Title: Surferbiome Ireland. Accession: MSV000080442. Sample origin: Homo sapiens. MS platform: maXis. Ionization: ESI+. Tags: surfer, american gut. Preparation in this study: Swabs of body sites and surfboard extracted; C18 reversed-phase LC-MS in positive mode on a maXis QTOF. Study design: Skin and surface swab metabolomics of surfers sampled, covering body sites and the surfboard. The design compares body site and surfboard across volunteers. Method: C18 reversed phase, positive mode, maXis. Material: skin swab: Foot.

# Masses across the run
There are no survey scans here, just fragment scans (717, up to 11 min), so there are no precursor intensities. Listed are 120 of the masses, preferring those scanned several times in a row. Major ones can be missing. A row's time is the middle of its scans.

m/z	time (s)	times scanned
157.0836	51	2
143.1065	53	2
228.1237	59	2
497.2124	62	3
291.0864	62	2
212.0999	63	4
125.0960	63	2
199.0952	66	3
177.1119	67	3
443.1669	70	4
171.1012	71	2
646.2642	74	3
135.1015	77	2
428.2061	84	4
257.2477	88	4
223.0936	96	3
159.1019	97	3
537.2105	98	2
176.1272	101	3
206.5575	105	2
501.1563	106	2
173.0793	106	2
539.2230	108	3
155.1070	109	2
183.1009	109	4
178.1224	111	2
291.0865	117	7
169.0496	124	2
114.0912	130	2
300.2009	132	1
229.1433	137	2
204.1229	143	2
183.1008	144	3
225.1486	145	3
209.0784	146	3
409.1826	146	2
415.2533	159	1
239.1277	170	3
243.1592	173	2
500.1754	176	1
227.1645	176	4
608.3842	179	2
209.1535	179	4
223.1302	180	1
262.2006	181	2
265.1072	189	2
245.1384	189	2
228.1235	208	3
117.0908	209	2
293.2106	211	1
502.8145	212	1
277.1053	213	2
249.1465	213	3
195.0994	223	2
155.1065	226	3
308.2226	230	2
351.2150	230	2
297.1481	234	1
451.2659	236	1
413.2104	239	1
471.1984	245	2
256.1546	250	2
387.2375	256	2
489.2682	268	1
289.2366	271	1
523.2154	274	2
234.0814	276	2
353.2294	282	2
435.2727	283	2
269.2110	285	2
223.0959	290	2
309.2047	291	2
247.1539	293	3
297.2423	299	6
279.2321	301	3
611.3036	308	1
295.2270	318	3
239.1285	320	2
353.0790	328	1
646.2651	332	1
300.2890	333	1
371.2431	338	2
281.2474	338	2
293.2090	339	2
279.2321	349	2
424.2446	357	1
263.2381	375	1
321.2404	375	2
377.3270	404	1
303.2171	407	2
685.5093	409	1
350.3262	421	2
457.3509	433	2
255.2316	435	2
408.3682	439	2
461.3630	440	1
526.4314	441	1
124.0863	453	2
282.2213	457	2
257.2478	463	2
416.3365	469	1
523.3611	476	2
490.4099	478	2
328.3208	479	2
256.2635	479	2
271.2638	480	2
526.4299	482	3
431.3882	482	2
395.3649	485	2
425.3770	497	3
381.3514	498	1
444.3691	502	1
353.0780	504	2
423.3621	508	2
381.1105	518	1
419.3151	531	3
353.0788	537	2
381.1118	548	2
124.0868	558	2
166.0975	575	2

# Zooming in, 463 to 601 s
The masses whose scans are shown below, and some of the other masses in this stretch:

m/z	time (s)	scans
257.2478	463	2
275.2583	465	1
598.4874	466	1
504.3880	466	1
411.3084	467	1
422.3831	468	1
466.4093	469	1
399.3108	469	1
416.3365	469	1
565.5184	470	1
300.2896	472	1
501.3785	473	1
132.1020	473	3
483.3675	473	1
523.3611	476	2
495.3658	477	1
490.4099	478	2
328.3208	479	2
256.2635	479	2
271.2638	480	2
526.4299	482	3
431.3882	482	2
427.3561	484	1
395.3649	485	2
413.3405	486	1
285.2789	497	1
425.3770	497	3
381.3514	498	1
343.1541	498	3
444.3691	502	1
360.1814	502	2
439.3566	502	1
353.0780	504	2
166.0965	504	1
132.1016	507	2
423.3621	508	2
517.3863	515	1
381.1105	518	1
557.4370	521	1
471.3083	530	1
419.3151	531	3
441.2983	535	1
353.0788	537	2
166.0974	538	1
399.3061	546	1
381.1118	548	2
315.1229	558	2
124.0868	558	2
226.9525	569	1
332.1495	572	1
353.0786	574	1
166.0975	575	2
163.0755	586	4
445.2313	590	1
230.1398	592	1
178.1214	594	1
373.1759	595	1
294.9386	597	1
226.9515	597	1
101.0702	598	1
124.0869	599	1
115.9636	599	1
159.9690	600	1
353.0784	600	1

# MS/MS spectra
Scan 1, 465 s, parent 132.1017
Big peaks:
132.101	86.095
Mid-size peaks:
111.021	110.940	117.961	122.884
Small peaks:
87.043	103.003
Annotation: Composition C6H14NO2+; not identified further. A better scan would help confirm this.

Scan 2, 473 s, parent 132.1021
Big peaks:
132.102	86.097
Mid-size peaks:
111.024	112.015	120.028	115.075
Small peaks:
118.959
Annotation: C6H14NO2+; most likely C6H13NO2 as [M+H]+. No structure assigned. Class: Carboxylic acids and derivatives.
Peak assignments: 86.097 = C5H12N+ (CH2O2 lost); 115.075 = C6H11O2+ (NH3 lost); 132.102 = precursor
Ranked candidates for C6H13NO2 [M+H]+: Leucine, CC(C)CC(N)C(=O)O: 42%; Isoleucine, CCC(C)C(N)C(=O)O: 12%; other: 46%

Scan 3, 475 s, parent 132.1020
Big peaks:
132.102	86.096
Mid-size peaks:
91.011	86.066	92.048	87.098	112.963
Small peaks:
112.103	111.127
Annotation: C6H14NO2+; most likely C6H13NO2 as [M+H]+. No structure assigned. Class: Carboxylic acids and derivatives.
Peak assignments: 86.096 = C5H12N+ (CH2O2 lost); 132.102 = precursor
Ranked candidates for C6H13NO2 [M+H]+: Leucine, CC(C)CC(N)C(=O)O: 15%; Isoleucine, CCC(C)C(N)C(=O)O: 5%; other: 80%

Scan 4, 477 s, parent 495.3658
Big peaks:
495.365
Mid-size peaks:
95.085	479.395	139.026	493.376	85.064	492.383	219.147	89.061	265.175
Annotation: Best ion formula, uncertain: C27H52NaO6+. This ion alone may not settle the call.

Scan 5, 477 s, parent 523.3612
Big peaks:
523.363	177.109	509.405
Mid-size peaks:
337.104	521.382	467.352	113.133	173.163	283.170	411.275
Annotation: Best ion formula, uncertain: C28H52NaO7+. This ion alone may not settle the call. Much of the strong signal is not assigned to this ion.

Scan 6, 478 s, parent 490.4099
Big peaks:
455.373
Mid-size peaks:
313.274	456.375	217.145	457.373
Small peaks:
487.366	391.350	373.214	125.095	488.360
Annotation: Best ion formula, uncertain: C27H56NO6+. This ion alone may not settle the call.
Peak assignments: 217.145 = C11H21O4+; 313.274 = C19H37O3+ (C8H19NO3 lost); 455.373 = C27H51O5+ (H2O + NH3 lost)

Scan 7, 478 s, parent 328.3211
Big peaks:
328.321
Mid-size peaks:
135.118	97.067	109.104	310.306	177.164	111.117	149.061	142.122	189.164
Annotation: Best ion formula, uncertain: C20H42NO2+.

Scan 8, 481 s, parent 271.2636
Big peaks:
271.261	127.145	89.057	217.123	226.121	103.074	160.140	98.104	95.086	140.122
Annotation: Best ion formula, uncertain: C17H35O2+. Much of the strong signal is not assigned to this ion.

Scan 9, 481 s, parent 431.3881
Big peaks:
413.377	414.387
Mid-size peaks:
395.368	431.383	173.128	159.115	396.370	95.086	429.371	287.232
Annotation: Composition C29H51O2+; not identified further.
Peak assignments: 95.086 = C7H11+; 395.368 = C29H47+ (2 H2O lost); 413.377 = C29H49O+ (H2O lost); 414.387 = C29H50O+•; 431.383 = precursor

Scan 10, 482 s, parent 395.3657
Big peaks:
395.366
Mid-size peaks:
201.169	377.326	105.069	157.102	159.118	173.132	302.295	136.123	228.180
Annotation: Best ion formula, uncertain: C29H47+. Possibly formed in the source. Much of the strong signal is not assigned to this ion.

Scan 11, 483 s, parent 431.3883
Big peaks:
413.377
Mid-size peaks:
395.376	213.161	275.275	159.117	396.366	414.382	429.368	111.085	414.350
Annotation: Best ion formula, uncertain: C29H51O2+.

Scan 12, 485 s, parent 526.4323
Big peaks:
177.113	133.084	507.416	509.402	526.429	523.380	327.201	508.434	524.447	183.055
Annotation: Best ion formula, uncertain: C27H60NO8+. This spectrum alone may not be enough to confirm it.

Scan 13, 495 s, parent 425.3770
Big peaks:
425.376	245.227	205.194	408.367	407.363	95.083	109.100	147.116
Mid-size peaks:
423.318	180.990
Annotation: Composition C30H49O+; not identified further.

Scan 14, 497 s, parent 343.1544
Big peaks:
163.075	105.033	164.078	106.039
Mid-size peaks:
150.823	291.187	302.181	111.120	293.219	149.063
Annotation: [M+H]+ of C20H22O5; probably Di(propylene glycol) dibenzoate, CC(COCC(C)OC(=O)c1ccccc1)OC(=O)c1ccccc1 or a near isomer. Much of the strong signal is not assigned to this ion.

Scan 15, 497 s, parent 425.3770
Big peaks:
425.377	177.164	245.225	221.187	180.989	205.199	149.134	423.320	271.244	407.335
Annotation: Best ion formula, uncertain: C30H49O+. A better scan would help confirm this. Much of the strong signal is not assigned to this ion.

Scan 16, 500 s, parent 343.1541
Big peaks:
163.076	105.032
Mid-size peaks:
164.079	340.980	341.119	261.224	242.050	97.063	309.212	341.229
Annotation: [M+H]+ of C20H22O5; probably Di(propylene glycol) dibenzoate, CC(COCC(C)OC(=O)c1ccccc1)OC(=O)c1ccccc1 or a near isomer. Much of the strong signal is not assigned to this ion.

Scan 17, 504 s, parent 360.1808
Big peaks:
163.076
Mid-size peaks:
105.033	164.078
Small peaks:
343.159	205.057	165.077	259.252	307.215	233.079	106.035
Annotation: [M+NH4]+ of C20H22O5; probably Di(propylene glycol) dibenzoate, CC(COCC(C)OC(=O)c1ccccc1)OC(=O)c1ccccc1 or a near isomer. Class: Benzene and substituted derivatives. A better scan would help confirm this.
Peak assignments: 105.033 = C7H5O+; 163.076 = C10H11O2+ (C10H15NO3 lost)
Ranked candidates for C20H22O5 [M+NH4]+: Di(propylene glycol) dibenzoate, CC(COCC(C)OC(=O)c1ccccc1)OC(=O)c1ccccc1: 46%; 2-(2-benzoyloxypropoxy)propyl benzoate, CC(COC(=O)c1ccccc1)OCC(C)OC(=O)c1ccccc1: 19%; 2-(1-benzoyloxypropan-2-yloxy)propyl benzoate, CC(COC(=O)c1ccccc1)OC(C)COC(=O)c1ccccc1: 9%; 3-(3-benzoyloxypropoxy)propyl benzoate, O=C(OCCCOCCCOC(=O)c1ccccc1)c1ccccc1: 8%; other: 18%

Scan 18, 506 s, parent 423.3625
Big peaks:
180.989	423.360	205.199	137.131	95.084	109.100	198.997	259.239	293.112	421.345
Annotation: Best ion formula, uncertain: C30H47O+. A better scan would help confirm this. Much of the strong signal is not assigned to this ion.

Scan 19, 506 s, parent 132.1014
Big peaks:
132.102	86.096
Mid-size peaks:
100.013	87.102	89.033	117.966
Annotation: Best ion formula, uncertain: C6H14NO2+. Class: Carboxylic acids and derivatives.
Peak assignments: 86.096 = C5H12N+ (CH2O2 lost); 132.102 = precursor
Ranked candidates for C6H13NO2 [M+H]+: Leucine, CC(C)CC(N)C(=O)O: 26%; other: 74%

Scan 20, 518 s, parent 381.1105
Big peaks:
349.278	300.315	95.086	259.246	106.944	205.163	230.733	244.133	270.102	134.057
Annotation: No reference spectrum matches. No confident formula. Low-mass fragments fit 95.086 C7H11+.

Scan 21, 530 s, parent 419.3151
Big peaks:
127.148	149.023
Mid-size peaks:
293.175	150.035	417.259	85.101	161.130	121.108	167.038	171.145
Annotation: Best ion formula, uncertain: C26H43O4+. Much of the strong signal is not assigned to this ion.

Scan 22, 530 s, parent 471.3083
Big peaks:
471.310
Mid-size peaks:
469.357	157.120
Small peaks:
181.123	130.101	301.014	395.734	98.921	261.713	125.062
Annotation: Best ion formula, uncertain: C27H44NaO5+. This ion alone may not settle the call.

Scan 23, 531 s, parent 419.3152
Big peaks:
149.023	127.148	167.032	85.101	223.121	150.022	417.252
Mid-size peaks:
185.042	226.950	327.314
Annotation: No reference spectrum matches. No confident formula. Low-mass fragments fit 127.148 C9H19+, 85.101 C6H13+.

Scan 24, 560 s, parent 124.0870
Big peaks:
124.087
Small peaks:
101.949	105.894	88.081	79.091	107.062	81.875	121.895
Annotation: C6H10N3+; most likely C6H9N3 as [M+H]+. No structure assigned.

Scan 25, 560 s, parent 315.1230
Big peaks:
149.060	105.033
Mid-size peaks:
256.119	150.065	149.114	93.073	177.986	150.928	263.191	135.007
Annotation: Tentatively Diethylene glycol dibenzoate, O=C(OCCOCCOC(=O)c1ccccc1)c1ccccc1 (C18H18O5, [M+H]+).
Peak assignments: 105.033 = C7H5O+; 149.060 = C9H9O2+ (C9H10O3 lost)
Ranked candidates for C18H18O5 [M+H]+: Diethylene glycol dibenzoate, O=C(OCCOCCOC(=O)c1ccccc1)c1ccccc1: 57%; other: 43%

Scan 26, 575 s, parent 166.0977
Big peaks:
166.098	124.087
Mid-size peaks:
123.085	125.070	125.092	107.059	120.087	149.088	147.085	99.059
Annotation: Best ion formula, uncertain: C8H12N3O+.

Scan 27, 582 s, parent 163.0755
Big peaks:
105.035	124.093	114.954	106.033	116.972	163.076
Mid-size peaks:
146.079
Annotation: C10H11O2+; most likely C10H10O2 as [M+H]+. No structure assigned.

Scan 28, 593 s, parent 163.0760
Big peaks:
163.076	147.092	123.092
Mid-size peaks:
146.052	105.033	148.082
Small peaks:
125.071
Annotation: Best ion formula, uncertain: C10H11O2+.

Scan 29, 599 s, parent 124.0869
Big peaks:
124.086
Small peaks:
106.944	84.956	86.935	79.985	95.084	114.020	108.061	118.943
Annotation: Best ion formula, uncertain: C6H10N3+.

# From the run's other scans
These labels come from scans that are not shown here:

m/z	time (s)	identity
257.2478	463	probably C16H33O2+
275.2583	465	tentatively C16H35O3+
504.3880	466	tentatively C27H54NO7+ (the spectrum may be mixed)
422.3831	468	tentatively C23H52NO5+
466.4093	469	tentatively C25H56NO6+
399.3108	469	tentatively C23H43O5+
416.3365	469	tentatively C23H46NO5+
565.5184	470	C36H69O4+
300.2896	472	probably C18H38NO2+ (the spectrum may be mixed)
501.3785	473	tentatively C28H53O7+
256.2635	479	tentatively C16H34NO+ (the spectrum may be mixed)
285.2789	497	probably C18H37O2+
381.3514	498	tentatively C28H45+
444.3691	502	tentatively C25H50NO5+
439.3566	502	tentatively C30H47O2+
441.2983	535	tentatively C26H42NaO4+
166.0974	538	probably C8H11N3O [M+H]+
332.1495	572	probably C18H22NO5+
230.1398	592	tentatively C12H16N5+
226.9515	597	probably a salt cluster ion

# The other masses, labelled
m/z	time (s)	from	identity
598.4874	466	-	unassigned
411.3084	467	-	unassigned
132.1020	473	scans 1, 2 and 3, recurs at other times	probably C6H13NO2 [M+H]+ (perhaps background, or a peak's tail)
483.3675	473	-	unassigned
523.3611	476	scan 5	tentatively C28H52NaO7+ (the spectrum may be mixed)
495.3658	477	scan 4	tentatively C27H52NaO6+
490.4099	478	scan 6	tentatively C27H56NO6+
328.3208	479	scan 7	tentatively C20H42NO2+
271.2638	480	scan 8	tentatively C17H35O2+ (the spectrum may be mixed)
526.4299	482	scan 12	tentatively C27H60NO8+
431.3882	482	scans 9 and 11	C29H51O2+
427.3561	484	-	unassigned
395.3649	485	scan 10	tentatively C29H47+ (the spectrum may be mixed)
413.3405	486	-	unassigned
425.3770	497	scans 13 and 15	probably C30H49O+
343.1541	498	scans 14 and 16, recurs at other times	likely Di(propylene glycol) dibenzoate or an isomer, C20H22O5 [M+H]+ (the spectrum may be mixed), usually a lab contaminant (perhaps background, or a peak's tail)
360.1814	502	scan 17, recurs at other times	likely Di(propylene glycol) dibenzoate or an isomer, C20H22O5 [M+NH4]+, usually a lab contaminant (perhaps background, or a peak's tail)
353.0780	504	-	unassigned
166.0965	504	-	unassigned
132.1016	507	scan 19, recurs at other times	tentatively C6H14NO2+ (perhaps background, or a peak's tail)
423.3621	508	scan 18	tentatively C30H47O+ (the spectrum may be mixed)
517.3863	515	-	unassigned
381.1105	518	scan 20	unassigned
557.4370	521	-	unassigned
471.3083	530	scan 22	tentatively C27H44NaO5+
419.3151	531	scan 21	tentatively C26H43O4+ (the spectrum may be mixed)
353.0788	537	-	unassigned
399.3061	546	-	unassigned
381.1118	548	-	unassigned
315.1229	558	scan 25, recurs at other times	tentatively Diethylene glycol dibenzoate, C18H18O5 [M+H]+, usually a lab contaminant (perhaps background, or a peak's tail)
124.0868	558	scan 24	probably C6H9N3 [M+H]+
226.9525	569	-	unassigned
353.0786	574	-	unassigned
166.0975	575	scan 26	tentatively C8H12N3O+
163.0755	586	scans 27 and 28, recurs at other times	probably C10H10O2 [M+H]+ (perhaps background, or a peak's tail)
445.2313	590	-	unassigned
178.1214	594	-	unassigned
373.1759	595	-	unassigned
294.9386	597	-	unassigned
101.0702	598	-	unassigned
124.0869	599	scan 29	tentatively C6H10N3+
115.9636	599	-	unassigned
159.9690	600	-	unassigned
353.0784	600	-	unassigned